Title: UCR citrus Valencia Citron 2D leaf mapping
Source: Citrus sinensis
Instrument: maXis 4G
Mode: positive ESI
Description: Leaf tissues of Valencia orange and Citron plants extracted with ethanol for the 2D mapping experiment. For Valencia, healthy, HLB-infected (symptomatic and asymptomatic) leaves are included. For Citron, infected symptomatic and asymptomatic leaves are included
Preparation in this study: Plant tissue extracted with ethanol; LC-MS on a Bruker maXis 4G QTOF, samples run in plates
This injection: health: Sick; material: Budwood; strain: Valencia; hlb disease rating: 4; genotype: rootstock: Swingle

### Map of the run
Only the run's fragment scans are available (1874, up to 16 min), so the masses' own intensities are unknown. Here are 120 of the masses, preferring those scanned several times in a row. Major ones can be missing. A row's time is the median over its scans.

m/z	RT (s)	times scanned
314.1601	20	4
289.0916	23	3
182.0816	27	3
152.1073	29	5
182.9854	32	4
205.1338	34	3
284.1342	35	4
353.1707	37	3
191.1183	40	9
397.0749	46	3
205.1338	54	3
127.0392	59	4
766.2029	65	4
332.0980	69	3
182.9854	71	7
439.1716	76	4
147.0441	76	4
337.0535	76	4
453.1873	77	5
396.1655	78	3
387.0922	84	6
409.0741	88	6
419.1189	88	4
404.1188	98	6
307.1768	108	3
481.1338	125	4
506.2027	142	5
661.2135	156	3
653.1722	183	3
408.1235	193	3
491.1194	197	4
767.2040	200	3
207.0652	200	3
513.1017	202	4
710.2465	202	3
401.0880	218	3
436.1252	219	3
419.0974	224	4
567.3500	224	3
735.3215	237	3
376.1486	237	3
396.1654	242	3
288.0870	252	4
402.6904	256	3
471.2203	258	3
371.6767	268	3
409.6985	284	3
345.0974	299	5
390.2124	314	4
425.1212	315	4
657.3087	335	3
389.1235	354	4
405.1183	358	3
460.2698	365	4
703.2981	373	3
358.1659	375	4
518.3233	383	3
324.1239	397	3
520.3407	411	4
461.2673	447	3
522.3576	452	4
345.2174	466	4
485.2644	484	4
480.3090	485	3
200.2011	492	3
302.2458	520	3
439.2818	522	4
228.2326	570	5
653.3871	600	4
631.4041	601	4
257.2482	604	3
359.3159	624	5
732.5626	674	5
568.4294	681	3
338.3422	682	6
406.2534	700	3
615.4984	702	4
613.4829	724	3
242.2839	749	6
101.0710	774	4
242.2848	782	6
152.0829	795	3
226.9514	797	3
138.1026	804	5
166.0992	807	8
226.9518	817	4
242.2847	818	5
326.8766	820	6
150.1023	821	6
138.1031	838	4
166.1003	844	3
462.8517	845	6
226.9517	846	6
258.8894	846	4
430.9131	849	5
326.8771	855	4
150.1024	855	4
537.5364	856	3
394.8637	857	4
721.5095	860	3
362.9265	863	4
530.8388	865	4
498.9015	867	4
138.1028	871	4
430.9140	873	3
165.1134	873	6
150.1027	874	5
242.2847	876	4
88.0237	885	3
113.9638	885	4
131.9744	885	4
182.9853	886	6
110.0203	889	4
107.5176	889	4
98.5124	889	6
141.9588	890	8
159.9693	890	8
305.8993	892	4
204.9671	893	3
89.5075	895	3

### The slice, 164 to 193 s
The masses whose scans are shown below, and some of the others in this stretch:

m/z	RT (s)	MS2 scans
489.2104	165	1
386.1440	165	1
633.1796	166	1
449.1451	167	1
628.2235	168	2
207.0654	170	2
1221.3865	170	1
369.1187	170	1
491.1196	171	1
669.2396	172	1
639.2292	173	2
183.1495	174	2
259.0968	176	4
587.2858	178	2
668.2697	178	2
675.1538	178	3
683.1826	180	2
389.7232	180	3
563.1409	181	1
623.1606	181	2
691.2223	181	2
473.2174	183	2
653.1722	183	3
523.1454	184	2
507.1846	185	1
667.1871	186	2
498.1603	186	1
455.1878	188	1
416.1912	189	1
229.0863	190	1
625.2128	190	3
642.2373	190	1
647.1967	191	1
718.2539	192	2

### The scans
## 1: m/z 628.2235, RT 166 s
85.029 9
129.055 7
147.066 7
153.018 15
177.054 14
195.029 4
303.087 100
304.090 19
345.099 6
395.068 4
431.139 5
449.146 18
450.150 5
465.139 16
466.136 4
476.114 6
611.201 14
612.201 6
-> [M+NH4]+ of C28H34O15: Hesperidin, COc1ccc(C2CC(=O)c3c(O)cc(OC4OC(COC5OC(C)C(O)C(O)C5O)C(O)C(O)C4O)cc3O2)cc1O, or an isomer much like it.
Peak formulas, by exact mass:
- 85.029 C4H5O2+
- 129.055 C6H9O3+
- 147.066 C6H11O4+
- 153.018 C7H5O4+
- 177.054 C10H9O3+
- 303.087 C16H15O6+
- 431.139 C15H27O14+ (loss of C13H11NO)
- 449.146 C22H25O10+ (loss of C6H13NO5)
- 465.139 C22H25O11+ (loss of C6H13NO4)
Possible structures for C28H34O15 [M+NH4]+ (probability):
- Hesperidin, COc1ccc(C2CC(=O)c3c(O)cc(OC4OC(COC5OC(C)C(O)C(O)C5O)C(O)C(O)C4O)cc3O2)cc1O, p=0.36
- Neohesperidin, COc1ccc(C2CC(=O)c3c(O)cc(OC4OC(CO)C(O)C(O)C4OC4OC(C)C(O)C(O)C4O)cc3O2)cc1O, p=0.11
- Clematin, COc1cc(C2CC(=O)c3c(O)cc(OC4OC(COC5OC(C)C(O)C(O)C5O)C(O)C(O)C4O)cc3O2)ccc1O, p=0.04
- none of these, p=0.49

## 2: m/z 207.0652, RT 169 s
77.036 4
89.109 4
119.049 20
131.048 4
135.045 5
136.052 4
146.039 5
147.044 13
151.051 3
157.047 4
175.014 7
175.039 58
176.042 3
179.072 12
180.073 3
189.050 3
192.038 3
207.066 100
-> Likely Sinapic acid, COc1cc(C=CC(=O)O)cc(OC)c1O (C11H12O5, [M+H-H2O]+). A better scan would help confirm this.
Peak formulas, by exact mass:
- 119.049 C8H7O+ (loss of C3H4O3)
- 147.044 C9H7O2+ coumaroyl acylium
- 175.039 C10H7O3+ (loss of CH4O)
- 207.066 C11H11O4+ precursor
Possible structures for C11H12O5 [M+H-H2O]+ (probability):
- Sinapic acid, COc1cc(C=CC(=O)O)cc(OC)c1O, p=0.83
- none of these, p=0.17

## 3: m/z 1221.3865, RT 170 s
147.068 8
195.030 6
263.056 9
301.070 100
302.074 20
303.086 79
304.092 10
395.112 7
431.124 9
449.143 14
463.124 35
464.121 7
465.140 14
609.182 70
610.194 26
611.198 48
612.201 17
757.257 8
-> Comes out with scan 1, and together they fit one molecule, C28H34O15, as [M+NH4]+ there and [2M+H]+ here. The ion is then C56H69O30+.
Peak formulas, by exact mass:
- 195.030 C9H7O5+
- 263.056 C13H11O6+
- 301.070 C16H13O6+
- 303.086 C16H15O6+
- 395.112 C22H19O7+
- 449.143 C22H25O10+
- 463.124 C22H23O11+
- 465.140 C22H25O11+
- 757.257 C34H45O19+

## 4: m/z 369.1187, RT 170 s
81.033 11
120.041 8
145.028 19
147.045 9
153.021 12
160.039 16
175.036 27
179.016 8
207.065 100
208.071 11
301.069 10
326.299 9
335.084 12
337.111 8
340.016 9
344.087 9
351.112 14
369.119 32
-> Tentative composition C17H21O9+.
Peak formulas, by exact mass:
- 81.033 C5H5O+
- 145.028 C9H5O2+
- 147.045 C9H7O2+
- 207.065 C11H11O4+ (loss of C6H10O5)
- 369.119 C17H21O9+ precursor

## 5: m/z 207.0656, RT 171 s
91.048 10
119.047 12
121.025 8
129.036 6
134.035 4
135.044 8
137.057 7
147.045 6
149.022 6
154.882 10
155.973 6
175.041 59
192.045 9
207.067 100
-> Ion formula C11H11O4+; adduct and structure open.

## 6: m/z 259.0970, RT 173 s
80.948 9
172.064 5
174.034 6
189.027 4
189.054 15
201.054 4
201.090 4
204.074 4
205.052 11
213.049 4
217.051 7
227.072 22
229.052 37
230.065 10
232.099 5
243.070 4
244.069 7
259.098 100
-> Ion formula C15H15O4+; adduct and structure open.

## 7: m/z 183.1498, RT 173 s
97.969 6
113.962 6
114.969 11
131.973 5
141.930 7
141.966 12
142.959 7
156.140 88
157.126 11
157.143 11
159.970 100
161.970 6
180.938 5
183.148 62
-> Ion formula C10H19N2O+; adduct and structure open. A better scan would help confirm this. Much of the strong signal is not assigned to this ion.

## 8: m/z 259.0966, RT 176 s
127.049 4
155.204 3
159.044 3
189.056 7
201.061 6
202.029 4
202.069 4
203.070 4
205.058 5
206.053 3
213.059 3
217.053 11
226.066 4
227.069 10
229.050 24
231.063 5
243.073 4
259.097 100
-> [M+H]+ of C15H14O4; probably Xanthoxyletin, COc1c2c(cc3oc(=O)ccc13)OC(C)(C)C=C2 or a near isomer.

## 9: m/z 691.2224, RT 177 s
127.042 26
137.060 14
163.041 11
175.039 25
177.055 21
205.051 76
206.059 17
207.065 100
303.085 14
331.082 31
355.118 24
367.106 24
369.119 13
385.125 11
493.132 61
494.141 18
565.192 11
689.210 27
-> Ion C31H40NaO16+, likely [M+Na]+ of C31H40O16; structure open. This ion alone may not settle the call.
Peak formulas, by exact mass:
- 137.060 C8H9O2+
- 175.039 C10H7O3+
- 177.055 C10H9O3+
- 207.065 C11H11O4+
- 331.082 C17H15O7+
- 355.118 C20H19O6+
- 369.119 C17H21O9+
- 385.125 C19H22NaO7+
- 493.132 C21H26NaO12+ (loss of C10H14O4)

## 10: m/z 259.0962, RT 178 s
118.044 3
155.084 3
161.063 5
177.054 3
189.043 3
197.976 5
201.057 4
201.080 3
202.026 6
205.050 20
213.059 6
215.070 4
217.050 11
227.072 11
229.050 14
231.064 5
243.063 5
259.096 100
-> Ion C15H15O4+, likely [M+H]+ of C15H14O4; structure open.

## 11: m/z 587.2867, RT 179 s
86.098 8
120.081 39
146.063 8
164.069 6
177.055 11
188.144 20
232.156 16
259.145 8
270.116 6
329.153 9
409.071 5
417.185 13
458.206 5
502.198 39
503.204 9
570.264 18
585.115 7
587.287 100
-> Ion C33H39N4O6+, likely [M+H]+ of C33H38N4O6; structure open.
Peak formulas, by exact mass:
- 120.081 C8H10N+
- 177.055 C10H9O3+
- 188.144 C13H18N+
- 259.145 C15H19N2O2+
- 270.116 C19H14N2+•
- 329.153 C23H21O2+
- 417.185 C30H25O2+
- 458.206 C27H28N3O4+ (loss of C6H11NO2)
- 502.198 C28H28N3O6+ (loss of C5H11N)
- 503.204 C28H29N3O6+•
- 587.287 C33H39N4O6+ precursor

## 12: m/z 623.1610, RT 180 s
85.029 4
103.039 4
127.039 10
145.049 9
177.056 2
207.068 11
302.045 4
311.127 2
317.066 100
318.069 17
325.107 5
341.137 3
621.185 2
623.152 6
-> [M+H]+ of C28H30O16; a weak lead is COc1cc(-c2oc3cc(O)cc(O)c3c(=O)c2OC2OC(COC(=O)CC(C)(O)CC(=O)O)C(O)C(O)C2O)ccc1O or something close to it.
Peak formulas, by exact mass:
- 85.029 C4H5O2+
- 127.039 C6H7O3+
- 145.049 C6H9O4+
- 317.066 C16H13O7+
- 325.107 C19H17O5+

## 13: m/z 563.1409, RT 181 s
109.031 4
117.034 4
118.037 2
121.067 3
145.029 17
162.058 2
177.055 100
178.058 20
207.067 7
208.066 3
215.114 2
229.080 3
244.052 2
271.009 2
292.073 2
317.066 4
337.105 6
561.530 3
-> Ion C26H27O14+, likely [M+H]+ of C26H26O14; structure open. A better scan would help confirm this.
Peak formulas, by exact mass:
- 117.034 C8H5O+
- 145.029 C9H5O2+
- 177.055 C10H9O3+
- 317.066 C16H13O7+
Possible structures for C26H26O14 [M+H]+ (probability):
- COc1cc(C=CC(=O)C(O)(C(=O)O)C(O)(C(=O)O)C(=O)C=Cc2cc(OC)c(O)c(OC)c2)cc(OC)c1O, p=0.08
- COc1cc(C=CC(=O)OC(C(=O)O)C(OC(=O)C=Cc2cc(OC)c(O)c(OC)c2)C(=O)O)cc(OC)c1O (in silico), p=0.06
- none of these, p=0.86

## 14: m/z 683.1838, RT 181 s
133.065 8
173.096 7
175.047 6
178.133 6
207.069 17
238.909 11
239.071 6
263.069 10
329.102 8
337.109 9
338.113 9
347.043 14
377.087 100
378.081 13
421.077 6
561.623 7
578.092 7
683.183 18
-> Tentative composition C30H35O18+.
Peak formulas, by exact mass:
- 133.065 C9H9O+
- 173.096 C12H13O+
- 239.071 C15H11O3+
- 329.102 C18H17O6+
- 337.109 C20H17O5+
- 377.087 C18H17O9+
- 378.081 C14H18O12+•
- 421.077 C19H17O11+
- 683.183 C30H35O18+ precursor

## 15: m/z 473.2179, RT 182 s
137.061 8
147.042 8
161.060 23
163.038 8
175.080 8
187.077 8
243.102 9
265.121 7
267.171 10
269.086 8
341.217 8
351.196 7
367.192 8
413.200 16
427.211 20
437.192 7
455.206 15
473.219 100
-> Tentative composition C26H33O8+. A better scan would help confirm this.

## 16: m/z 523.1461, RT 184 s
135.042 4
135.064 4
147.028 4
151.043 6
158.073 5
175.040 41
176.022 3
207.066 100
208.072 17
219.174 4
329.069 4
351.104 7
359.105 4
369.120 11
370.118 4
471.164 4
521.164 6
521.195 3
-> Tentative composition C24H27O13+. A better scan would help confirm this.
Peak formulas, by exact mass:
- 147.028 C5H7O5+
- 207.066 C11H11O4+
- 369.120 C17H21O9+ (loss of C7H6O4)

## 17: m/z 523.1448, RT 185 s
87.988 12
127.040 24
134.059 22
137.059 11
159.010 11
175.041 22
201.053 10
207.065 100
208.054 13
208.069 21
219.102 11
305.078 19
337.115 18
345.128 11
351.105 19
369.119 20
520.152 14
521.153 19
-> Ion formula C24H27O13+; adduct and structure open. A better scan would help confirm this.

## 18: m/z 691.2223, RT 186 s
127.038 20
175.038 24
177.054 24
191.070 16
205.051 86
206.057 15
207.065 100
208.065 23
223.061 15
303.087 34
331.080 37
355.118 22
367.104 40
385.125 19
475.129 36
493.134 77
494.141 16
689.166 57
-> Tentative composition C31H40NaO16+. A better scan would help confirm this.
Peak formulas, by exact mass:
- 127.038 C6H7O3+
- 175.038 C10H7O3+
- 177.054 C10H9O3+
- 191.070 C11H11O3+
- 205.051 C11H9O4+
- 206.057 C11H10O4+•
- 207.065 C11H11O4+
- 223.061 C11H11O5+
- 303.087 C16H15O6+
- 355.118 C20H19O6+
- 367.104 C17H19O9+
- 385.125 C19H22NaO7+

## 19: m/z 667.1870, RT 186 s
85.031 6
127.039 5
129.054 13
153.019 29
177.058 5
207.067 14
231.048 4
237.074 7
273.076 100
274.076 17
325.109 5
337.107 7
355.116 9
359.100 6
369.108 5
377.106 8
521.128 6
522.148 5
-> Ion C30H35O17+, likely [M+H]+ of C30H34O17; structure open. A better scan would help confirm this.
Peak formulas, by exact mass:
- 127.039 C6H7O3+
- 129.054 C6H9O3+
- 153.019 C7H5O4+
- 273.076 C15H13O5+
- 337.107 C20H17O5+
- 521.128 C24H25O13+ (loss of C6H10O4)
Possible structures for C30H34O17 [M+H]+ (probability):
- 6''-O-Malonylnaringin, CC1OC(OC2C(Oc3cc(O)c4c(c3)OC(c3ccc(O)cc3)CC4=O)OC(COC(=O)CC(=O)O)C(O)C2O)C(O)C(O)C1O, p=0.27
- none of these, p=0.73

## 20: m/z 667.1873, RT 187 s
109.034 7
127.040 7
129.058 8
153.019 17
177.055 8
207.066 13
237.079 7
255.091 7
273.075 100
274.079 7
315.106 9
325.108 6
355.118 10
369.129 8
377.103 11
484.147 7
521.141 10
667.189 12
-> Ion C30H35O17+, likely [M+H]+ of C30H34O17; structure open. A better scan would help confirm this.
Peak formulas, by exact mass:
- 153.019 C7H5O4+
- 177.055 C10H9O3+
- 207.066 C11H11O4+
- 273.075 C15H13O5+
- 315.106 C14H19O8+
- 325.108 C19H17O5+
- 355.118 C20H19O6+
- 377.103 C22H17O6+
- 667.189 C30H35O17+ precursor
Possible structures for C30H34O17 [M+H]+ (probability):
- 6''-O-Malonylnaringin, CC1OC(OC2C(Oc3cc(O)c4c(c3)OC(c3ccc(O)cc3)CC4=O)OC(COC(=O)CC(=O)O)C(O)C2O)C(O)C(O)C1O, p=0.27
- none of these, p=0.73

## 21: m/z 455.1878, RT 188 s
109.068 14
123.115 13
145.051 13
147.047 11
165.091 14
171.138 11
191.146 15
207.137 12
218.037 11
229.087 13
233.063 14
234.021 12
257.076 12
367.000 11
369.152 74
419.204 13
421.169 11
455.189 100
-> Ion C20H32NaO10+, likely [M+Na]+ of C20H32O10; structure open. A better scan would help confirm this.
Peak formulas, by exact mass:
- 165.091 C10H13O2+
- 171.138 C10H19O2+
- 207.137 C13H19O2+
- 229.087 C14H13O3+
- 233.063 C7H14NaO7+
- 369.152 C16H26NaO8+ (loss of C4H6O2)
- 455.189 C20H32NaO10+ precursor

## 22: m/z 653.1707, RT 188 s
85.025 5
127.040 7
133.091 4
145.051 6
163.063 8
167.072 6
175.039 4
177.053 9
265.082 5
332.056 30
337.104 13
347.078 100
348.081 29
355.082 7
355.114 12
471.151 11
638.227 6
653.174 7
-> Ion C29H33O17+, likely [M+H]+ of C29H32O17; structure open. Class: Flavonoids.
Peak formulas, by exact mass:
- 175.039 C10H7O3+
- 347.078 C17H15O8+
- 355.082 C19H15O7+
- 355.114 C27H15O+
- 471.151 C21H27O12+ (loss of C8H6O5)
- 653.174 C29H33O17+ precursor

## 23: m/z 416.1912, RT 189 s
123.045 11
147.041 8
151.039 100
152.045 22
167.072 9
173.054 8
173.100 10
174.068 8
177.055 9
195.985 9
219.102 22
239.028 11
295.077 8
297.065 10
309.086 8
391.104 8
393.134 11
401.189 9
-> Tentative composition C19H30NO9+.
Peak formulas, by exact mass:
- 123.045 C7H7O2+
- 151.039 C8H7O3+
- 177.055 C10H9O3+
- 219.102 C13H15O3+ (loss of C6H15NO6)

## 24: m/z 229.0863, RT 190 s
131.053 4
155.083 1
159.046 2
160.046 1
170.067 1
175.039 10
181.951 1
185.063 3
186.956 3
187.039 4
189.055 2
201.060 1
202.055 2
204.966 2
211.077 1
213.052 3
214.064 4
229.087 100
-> Ion formula C14H13O3+; adduct and structure open.

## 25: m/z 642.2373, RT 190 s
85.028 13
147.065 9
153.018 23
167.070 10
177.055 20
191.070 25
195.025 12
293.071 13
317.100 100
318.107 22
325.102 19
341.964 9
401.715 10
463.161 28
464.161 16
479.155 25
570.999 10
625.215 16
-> Ion C29H40NO15+, likely [M+NH4]+ of C29H36O15; structure open.
Peak formulas, by exact mass:
- 85.028 C4H5O2+
- 147.065 C6H11O4+
- 153.018 C7H5O4+
- 167.070 C9H11O3+
- 177.055 C10H9O3+
- 191.070 C11H11O3+
- 293.071 C7H17O12+
- 463.161 C23H27O10+ (loss of C6H13NO5)
- 464.161 C15H30NO15+ (loss of C14H10)
- 479.155 C23H27O11+ (loss of C6H13NO4)
- 625.215 C29H37O15+ (loss of NH3)
Possible structures for C29H36O15 [M+NH4]+ (probability):
- Methyl hesperidin, COc1ccc(C2CC(=O)c3c(O)cc(OC4OC(COC5OC(C)C(O)C(O)C5O)C(O)C(O)C4O)cc3O2)cc1OC, p=0.13
- COc1ccc(C2CC(=O)c3c(O)cc(OC4OC(COC5OC(C)C(O)C(O)C5O)C(OC)C(O)C4O)cc3O2)cc1O, p=0.10
- Methyl hesperidine, AldrichCPR, COc1ccc(C2CC(=O)c3c(OC)cc(OC4OC(COC5OC(C)C(O)C(O)C5O)C(O)C(O)C4O)cc3O2)cc1O, p=0.08
- none of these, p=0.69

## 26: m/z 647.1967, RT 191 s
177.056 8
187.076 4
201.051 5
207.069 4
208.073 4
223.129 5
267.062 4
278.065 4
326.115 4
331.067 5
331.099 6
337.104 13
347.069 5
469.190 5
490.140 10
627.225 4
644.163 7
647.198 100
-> Ion C29H36NaO15+, likely [M+Na]+ of C29H36O15; structure open. This ion alone may not settle the call.
Peak formulas, by exact mass:
- 177.056 C10H9O3+
- 187.076 C12H11O2+
- 208.073 C11H12O4+•
- 267.062 C14H12NaO4+
- 326.115 C19H18O5+•
- 331.067 C13H15O10+
- 331.099 C12H20NaO9+
- 337.104 C18H18NaO5+
- 647.198 C29H36NaO15+ precursor

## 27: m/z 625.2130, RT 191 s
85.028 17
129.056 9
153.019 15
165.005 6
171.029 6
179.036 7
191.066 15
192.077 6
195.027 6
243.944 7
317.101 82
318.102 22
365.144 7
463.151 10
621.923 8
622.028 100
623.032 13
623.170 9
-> Elutes with scan 25, and the two masses fit one molecule, C29H36O15, as [M+NH4]+ there and [M+H]+ here. The ion is then C29H37O15+.

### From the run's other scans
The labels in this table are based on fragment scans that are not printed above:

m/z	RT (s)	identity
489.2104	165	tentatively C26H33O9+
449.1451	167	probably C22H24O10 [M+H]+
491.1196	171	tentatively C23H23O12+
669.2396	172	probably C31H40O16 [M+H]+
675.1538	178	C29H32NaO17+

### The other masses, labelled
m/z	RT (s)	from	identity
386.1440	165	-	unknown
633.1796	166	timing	probably [M+Na]+ of the molecule that gives 628.2235 (Hesperidin or an isomer)
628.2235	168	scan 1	Hesperidin or an isomer, C28H34O15 [M+NH4]+
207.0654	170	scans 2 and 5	likely Sinapic acid, C11H12O5 [M+H-H2O]+
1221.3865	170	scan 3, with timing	probably [2M+H]+ of the molecule that gives 628.2235 (Hesperidin or an isomer)
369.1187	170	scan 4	tentatively C17H21O9+
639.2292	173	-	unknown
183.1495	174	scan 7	probably C10H19N2O+ (the spectrum may be mixed)
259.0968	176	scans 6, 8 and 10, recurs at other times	likely Xanthoxyletin or an isomer, C15H14O4 [M+H]+ (perhaps background, or a peak's tail)
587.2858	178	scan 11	probably C33H38N4O6 [M+H]+
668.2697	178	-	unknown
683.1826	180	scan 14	tentatively C30H35O18+
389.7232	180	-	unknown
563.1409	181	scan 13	probably C26H26O14 [M+H]+
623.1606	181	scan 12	tentatively COc1cc(-c2oc3cc(O)cc(O)c3c(=O)c2OC2OC(COC(=O)CC(C)(O)CC(=O)O)C(O)C(O)C2O)ccc1O or an isomer, C28H30O16 [M+H]+
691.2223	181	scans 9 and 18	probably C31H40O16 [M+Na]+
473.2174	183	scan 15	tentatively C26H33O8+
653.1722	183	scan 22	probably C29H32O17 [M+H]+
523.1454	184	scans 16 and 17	tentatively C24H27O13+
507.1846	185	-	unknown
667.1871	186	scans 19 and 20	probably C30H34O17 [M+H]+
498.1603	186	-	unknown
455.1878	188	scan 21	probably C20H32O10 [M+Na]+
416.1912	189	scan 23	tentatively C19H30NO9+
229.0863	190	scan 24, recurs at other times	probably C14H13O3+ (perhaps background, or a peak's tail)
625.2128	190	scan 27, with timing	probably [M+H]+ of the molecule that gives 642.2373 (C29H36O15)
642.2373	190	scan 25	probably C29H36O15 [M+NH4]+
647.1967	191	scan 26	probably C29H36O15 [M+Na]+
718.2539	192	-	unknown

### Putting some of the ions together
- At 168 s, 3 masses probably come from one molecule, Hesperidin or an isomer (C28H34O15): 628.2235 [M+NH4]+, 633.1796 [M+Na]+ and 1221.3865 [2M+H]+.
- At 190 s, 2 masses probably come from one molecule, C29H36O15: 642.2373 [M+NH4]+ and 625.2128 [M+H]+.